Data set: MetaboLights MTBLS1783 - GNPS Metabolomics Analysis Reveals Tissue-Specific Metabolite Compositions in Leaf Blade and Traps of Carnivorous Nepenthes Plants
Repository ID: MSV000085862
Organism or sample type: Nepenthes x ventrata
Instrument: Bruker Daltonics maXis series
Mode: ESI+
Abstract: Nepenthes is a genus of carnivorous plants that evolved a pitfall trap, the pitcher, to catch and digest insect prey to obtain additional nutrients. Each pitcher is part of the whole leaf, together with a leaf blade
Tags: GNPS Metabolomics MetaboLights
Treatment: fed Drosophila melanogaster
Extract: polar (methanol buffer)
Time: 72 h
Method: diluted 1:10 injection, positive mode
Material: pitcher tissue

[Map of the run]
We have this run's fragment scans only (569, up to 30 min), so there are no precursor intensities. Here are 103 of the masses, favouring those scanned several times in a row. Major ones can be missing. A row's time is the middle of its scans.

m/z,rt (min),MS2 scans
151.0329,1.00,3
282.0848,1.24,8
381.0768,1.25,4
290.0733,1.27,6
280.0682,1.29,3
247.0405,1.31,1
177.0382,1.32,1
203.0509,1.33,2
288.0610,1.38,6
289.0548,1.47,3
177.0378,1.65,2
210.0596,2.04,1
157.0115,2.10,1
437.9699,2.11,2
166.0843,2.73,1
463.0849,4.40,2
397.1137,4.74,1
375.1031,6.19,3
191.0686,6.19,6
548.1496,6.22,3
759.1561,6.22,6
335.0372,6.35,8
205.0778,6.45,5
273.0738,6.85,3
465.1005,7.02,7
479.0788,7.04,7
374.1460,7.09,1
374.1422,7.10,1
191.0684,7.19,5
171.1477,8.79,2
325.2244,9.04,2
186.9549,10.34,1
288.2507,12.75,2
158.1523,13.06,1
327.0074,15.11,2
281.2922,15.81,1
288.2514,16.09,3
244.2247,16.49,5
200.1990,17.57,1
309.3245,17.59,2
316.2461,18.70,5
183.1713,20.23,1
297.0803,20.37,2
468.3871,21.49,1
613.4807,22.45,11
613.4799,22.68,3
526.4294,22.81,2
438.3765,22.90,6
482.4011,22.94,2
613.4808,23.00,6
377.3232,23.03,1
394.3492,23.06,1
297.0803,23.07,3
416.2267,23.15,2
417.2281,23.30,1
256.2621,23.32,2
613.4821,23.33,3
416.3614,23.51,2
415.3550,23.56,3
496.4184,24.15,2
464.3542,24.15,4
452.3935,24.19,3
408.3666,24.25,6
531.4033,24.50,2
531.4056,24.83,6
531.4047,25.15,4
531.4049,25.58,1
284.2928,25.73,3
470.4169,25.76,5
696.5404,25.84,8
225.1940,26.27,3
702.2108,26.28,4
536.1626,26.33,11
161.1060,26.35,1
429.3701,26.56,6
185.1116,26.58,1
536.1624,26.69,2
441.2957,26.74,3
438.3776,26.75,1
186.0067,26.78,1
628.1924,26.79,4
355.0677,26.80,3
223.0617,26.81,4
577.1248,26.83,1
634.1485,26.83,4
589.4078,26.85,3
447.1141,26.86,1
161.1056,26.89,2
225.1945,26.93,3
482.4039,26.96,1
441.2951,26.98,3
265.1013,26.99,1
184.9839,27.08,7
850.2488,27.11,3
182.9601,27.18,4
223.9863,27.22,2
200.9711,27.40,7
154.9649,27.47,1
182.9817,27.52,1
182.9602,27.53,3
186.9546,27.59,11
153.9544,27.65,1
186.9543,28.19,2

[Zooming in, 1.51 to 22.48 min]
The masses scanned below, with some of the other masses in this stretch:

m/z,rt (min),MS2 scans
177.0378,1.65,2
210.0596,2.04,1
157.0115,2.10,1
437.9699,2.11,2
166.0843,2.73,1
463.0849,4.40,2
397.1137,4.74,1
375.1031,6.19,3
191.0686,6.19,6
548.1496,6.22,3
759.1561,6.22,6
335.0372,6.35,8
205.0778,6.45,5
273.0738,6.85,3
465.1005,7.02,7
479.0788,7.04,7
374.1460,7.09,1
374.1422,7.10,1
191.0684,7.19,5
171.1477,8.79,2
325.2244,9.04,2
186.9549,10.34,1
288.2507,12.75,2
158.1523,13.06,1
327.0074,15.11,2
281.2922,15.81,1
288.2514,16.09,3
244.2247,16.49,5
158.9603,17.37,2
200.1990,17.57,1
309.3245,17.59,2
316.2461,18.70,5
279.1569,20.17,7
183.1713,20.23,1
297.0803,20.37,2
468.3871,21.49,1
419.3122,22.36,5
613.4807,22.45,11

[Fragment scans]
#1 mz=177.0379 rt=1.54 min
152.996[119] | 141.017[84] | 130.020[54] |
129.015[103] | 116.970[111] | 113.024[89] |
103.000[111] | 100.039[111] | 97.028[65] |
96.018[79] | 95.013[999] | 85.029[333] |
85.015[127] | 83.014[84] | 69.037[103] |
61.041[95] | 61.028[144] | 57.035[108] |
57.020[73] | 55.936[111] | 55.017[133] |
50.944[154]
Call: C6H9O6+; most likely C6H8O6 as [M+H]+. No structure assigned. Confidence 0.90.
Ranked candidates for C6H8O6 [M+H]+: Ascorbic acid, O=C1OC(C(O)CO)C(O)=C1O 40% | 3-dehydro-scyllo-inosose, O=C1C(O)C(=O)C(O)C(O)C1O 4% | other 56%
Assigned peaks: 55.017 C3H3O+ | 61.028 C2H5O2+ | 85.029 C4H5O2+ (loss of C2H4O4) | 95.013 C5H3O2+ | 97.028 C5H5O2+ (loss of CH4O4) | 113.024 C5H5O3+ (loss of CH2O2 + H2O) | 141.017 C6H5O4+ (loss of 2 H2O)

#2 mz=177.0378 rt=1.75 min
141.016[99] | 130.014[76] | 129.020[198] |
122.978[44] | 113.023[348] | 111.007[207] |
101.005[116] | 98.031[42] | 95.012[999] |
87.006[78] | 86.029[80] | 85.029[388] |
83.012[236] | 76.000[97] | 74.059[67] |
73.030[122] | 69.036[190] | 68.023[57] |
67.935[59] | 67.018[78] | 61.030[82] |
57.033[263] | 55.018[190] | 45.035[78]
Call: [M+H]+ of C6H8O6; a weak lead is Ascorbic acid, O=C1OC(C(O)CO)C(O)=C1O or something close to it. Confidence 0.65. Class: Dihydrofurans.
Ranked candidates for C6H8O6 [M+H]+: Ascorbic acid, O=C1OC(C(O)CO)C(O)=C1O 49% | 3,4,5-trihydroxy-2-(hydroxymethyl)-2,3-dihydropyran-6-one, O=C1OC(CO)C(O)C(O)=C1O 19% | 2-hydroxy-2,5-bis(hydroxymethyl)oxolane-3,4-dione, O=C1C(=O)C(O)(CO)OC1CO 8% | other 24%
Assigned peaks: 55.018 C3H3O+ | 57.033 C3H5O+ | 67.018 C4H3O+ | 83.012 C4H3O2+ (loss of C2H6O4) | 85.029 C4H5O2+ (loss of C2H4O4) | 95.012 C5H3O2+ | 111.007 C5H3O3+ | 113.023 C5H5O3+ (loss of CH2O2 + H2O)

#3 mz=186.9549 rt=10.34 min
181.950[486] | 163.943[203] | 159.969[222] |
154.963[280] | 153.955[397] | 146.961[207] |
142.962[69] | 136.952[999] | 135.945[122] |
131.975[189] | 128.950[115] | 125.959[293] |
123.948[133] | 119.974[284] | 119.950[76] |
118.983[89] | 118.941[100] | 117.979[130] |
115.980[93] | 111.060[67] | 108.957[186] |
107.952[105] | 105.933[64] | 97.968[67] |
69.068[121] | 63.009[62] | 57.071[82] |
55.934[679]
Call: Reads as inorganic or metal-containing ion. Confidence 0.80.

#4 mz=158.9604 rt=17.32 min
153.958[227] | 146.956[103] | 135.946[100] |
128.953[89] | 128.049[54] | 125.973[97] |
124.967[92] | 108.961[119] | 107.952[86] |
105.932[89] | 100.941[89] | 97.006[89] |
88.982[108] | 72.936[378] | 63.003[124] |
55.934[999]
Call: Reads as inorganic or metal-containing ion. Confidence 0.80.

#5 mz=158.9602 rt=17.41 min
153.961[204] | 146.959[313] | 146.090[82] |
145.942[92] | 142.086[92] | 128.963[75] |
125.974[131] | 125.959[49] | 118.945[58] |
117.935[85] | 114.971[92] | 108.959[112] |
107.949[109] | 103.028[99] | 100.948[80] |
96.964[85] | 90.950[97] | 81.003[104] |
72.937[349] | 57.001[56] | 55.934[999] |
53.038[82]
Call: Reads as inorganic or metal-containing ion. A better scan would help confirm this. Confidence 0.77.

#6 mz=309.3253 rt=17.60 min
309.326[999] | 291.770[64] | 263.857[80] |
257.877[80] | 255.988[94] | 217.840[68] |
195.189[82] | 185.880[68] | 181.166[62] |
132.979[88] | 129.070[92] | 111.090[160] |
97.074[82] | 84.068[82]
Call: C20H41N2+; most likely C20H40N2 as [M+H]+. No structure assigned.

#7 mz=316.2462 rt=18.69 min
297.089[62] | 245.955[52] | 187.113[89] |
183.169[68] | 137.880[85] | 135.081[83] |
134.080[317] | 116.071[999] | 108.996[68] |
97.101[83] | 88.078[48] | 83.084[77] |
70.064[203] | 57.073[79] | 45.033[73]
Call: Composition C17H34NO4+; not identified further. Confidence 0.98. Class: Fatty Acyls. A better scan would help confirm this.
Assigned peaks: 45.033 C2H5O+ | 70.064 C4H8N+ | 97.101 C7H13+ | 116.071 C5H10NO2+ | 134.080 C5H12NO3+

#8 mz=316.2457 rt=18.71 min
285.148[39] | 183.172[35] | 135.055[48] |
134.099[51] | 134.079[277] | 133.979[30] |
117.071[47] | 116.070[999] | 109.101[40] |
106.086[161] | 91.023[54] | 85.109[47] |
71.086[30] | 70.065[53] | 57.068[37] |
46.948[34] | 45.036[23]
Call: Tentative composition C17H34NO4+. A better scan would help confirm this. Confidence 0.75.
Assigned peaks: 70.065 C4H8N+ | 106.086 C4H12NO2+ | 109.101 C8H13+ | 116.070 C5H10NO2+

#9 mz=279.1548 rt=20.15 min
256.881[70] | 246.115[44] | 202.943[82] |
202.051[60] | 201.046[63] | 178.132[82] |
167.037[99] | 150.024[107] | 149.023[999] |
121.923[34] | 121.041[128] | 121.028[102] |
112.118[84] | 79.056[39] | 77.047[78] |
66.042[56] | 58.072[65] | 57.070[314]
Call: Composition C14H24NaO4+; not identified further. A better scan would help confirm this.

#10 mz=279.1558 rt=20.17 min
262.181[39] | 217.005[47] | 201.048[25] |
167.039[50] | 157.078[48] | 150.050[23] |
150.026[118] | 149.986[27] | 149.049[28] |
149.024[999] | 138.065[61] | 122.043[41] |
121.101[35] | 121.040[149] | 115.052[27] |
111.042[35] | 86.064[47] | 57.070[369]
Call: Tentative composition C14H24NaO4+.

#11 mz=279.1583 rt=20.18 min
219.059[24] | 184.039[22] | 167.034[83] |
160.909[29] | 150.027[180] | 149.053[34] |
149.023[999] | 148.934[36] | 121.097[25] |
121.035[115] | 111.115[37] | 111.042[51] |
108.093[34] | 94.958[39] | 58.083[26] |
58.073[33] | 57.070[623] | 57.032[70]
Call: C16H23O4+; most likely C16H22O4 as [M+H]+. No structure assigned. Confidence 0.89. Class: Benzene and substituted derivatives. A better scan would help confirm this.
Ranked candidates for C16H22O4 [M+H]+: Diisobutyl phthalate, CC(C)COC(=O)c1ccccc1C(=O)OCC(C)C 14% | Butyl isobutyl phthalate, CCCCOC(=O)c1ccccc1C(=O)OCC(C)C 7% | O=C1CCC2(CC1)OOC1(O2)C2CC3CC(C2)CC1C3 7% | Octyl hydrogen phthalate, CCCCCCCCOC(=O)c1ccccc1C(=O)O 6% | Dibutyl phthalate, CCCCOC(=O)c1ccccc1C(=O)OCCCC 5% | other 61%
Assigned peaks: 57.032 C3H5O+ | 57.070 C4H9+ | 149.023 C8H5O3+ | 167.034 C8H7O4+

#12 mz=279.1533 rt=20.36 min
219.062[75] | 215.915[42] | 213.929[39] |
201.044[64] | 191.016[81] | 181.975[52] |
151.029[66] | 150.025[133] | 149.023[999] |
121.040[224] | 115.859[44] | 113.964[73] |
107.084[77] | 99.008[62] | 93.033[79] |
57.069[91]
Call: Tentative composition C14H24NaO4+. A better scan would help confirm this.

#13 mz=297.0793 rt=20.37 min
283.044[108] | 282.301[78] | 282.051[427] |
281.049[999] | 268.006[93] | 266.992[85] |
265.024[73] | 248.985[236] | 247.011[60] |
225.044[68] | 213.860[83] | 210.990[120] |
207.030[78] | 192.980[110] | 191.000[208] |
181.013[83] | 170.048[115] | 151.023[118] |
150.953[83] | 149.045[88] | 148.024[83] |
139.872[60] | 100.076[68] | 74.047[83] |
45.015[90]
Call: Reads as siloxane background ion. Confidence 0.73.

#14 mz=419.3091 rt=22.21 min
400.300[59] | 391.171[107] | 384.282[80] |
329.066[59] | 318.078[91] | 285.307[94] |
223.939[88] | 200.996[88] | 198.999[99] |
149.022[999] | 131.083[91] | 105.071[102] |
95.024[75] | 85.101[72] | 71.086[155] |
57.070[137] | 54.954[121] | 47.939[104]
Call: Tentative composition C24H44NaO4+. A better scan would help confirm this.

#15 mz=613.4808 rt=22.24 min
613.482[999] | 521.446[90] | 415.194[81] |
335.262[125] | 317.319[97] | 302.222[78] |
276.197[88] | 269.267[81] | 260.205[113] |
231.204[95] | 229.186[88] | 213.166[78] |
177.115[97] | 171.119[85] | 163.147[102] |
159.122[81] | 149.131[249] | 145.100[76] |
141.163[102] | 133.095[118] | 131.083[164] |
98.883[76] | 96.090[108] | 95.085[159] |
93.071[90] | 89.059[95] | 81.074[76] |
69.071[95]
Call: Composition C39H65O5+; not identified further. A better scan would help confirm this.

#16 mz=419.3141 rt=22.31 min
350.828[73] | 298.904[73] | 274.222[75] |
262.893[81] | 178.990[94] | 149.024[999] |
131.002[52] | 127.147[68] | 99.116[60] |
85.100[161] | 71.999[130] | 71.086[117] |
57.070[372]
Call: Tentative formulas, best first: C26H43O4+ 0.79. Top candidate: [M+H]+ of C26H42O4. Assuming C26H43O4+: peaks explained: 149.024 C8H5O3+, 127.147 C9H19+, 99.116 C7H15+, 85.100 C6H13+, 71.086 C5H11+, 57.070 C4H9+. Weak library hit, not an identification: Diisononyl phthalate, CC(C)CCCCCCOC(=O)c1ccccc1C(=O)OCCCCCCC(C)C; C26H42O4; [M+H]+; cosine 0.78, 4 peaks.

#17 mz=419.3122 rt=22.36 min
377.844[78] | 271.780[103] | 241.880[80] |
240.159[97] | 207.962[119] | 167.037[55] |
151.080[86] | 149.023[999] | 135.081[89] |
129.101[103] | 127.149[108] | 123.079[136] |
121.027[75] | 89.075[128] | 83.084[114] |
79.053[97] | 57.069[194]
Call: Fragments with one fitting formula: 135.081 C9H11O+, 83.084 C6H11+, 57.069 C4H9+.

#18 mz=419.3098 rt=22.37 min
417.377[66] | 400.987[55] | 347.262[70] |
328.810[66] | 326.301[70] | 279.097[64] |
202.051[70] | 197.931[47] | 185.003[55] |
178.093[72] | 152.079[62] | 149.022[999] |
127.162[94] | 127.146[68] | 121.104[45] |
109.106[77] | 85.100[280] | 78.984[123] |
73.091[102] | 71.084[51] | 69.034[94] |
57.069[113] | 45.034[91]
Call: Tentative composition C24H44NaO4+.

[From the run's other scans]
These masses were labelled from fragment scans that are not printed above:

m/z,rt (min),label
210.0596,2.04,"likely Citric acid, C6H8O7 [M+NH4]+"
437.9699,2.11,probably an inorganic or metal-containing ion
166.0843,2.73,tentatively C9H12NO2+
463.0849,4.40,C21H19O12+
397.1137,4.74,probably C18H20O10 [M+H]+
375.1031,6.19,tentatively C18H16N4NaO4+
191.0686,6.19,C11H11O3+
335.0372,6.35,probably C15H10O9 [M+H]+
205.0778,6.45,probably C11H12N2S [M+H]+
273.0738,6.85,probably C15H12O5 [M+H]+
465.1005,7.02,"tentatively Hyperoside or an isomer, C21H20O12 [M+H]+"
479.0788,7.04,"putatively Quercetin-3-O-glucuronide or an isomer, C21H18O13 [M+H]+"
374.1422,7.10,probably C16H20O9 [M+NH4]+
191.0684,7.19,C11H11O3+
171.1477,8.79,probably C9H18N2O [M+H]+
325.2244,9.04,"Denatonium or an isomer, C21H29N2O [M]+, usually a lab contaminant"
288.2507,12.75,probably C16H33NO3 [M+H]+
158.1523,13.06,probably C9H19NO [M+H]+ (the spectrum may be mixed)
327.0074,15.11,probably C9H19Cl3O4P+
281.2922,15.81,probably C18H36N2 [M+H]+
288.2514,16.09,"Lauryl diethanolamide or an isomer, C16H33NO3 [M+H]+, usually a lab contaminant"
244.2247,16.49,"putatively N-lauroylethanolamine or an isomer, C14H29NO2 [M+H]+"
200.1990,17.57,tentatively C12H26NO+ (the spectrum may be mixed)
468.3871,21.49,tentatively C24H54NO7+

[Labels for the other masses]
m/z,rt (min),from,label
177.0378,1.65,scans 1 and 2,"tentatively Ascorbic acid or an isomer, C6H8O6 [M+H]+"
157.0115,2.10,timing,probably [M+H-2H2O]+ of the molecule that gives 210.0596 (likely Citric acid)
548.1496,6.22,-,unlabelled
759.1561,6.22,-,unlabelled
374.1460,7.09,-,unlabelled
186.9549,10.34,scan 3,probably an inorganic or metal-containing ion
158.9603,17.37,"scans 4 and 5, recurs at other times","probably an inorganic or metal-containing ion (perhaps background, or a peak's tail)"
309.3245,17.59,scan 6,probably C20H40N2 [M+H]+
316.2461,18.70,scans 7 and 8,probably C17H34NO4+
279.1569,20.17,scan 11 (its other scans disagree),probably C16H22O4 [M+H]+
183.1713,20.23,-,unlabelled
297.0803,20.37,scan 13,probably a siloxane background ion
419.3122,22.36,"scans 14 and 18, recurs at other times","tentatively C24H44NaO4+ (perhaps background, or a peak's tail)"
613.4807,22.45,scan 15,probably C39H65O5+

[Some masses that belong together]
- At 2.04 min, 2 masses probably come from one molecule, likely Citric acid (C6H8O7): 210.0596 [M+NH4]+ and 157.0115 [M+H-2H2O]+.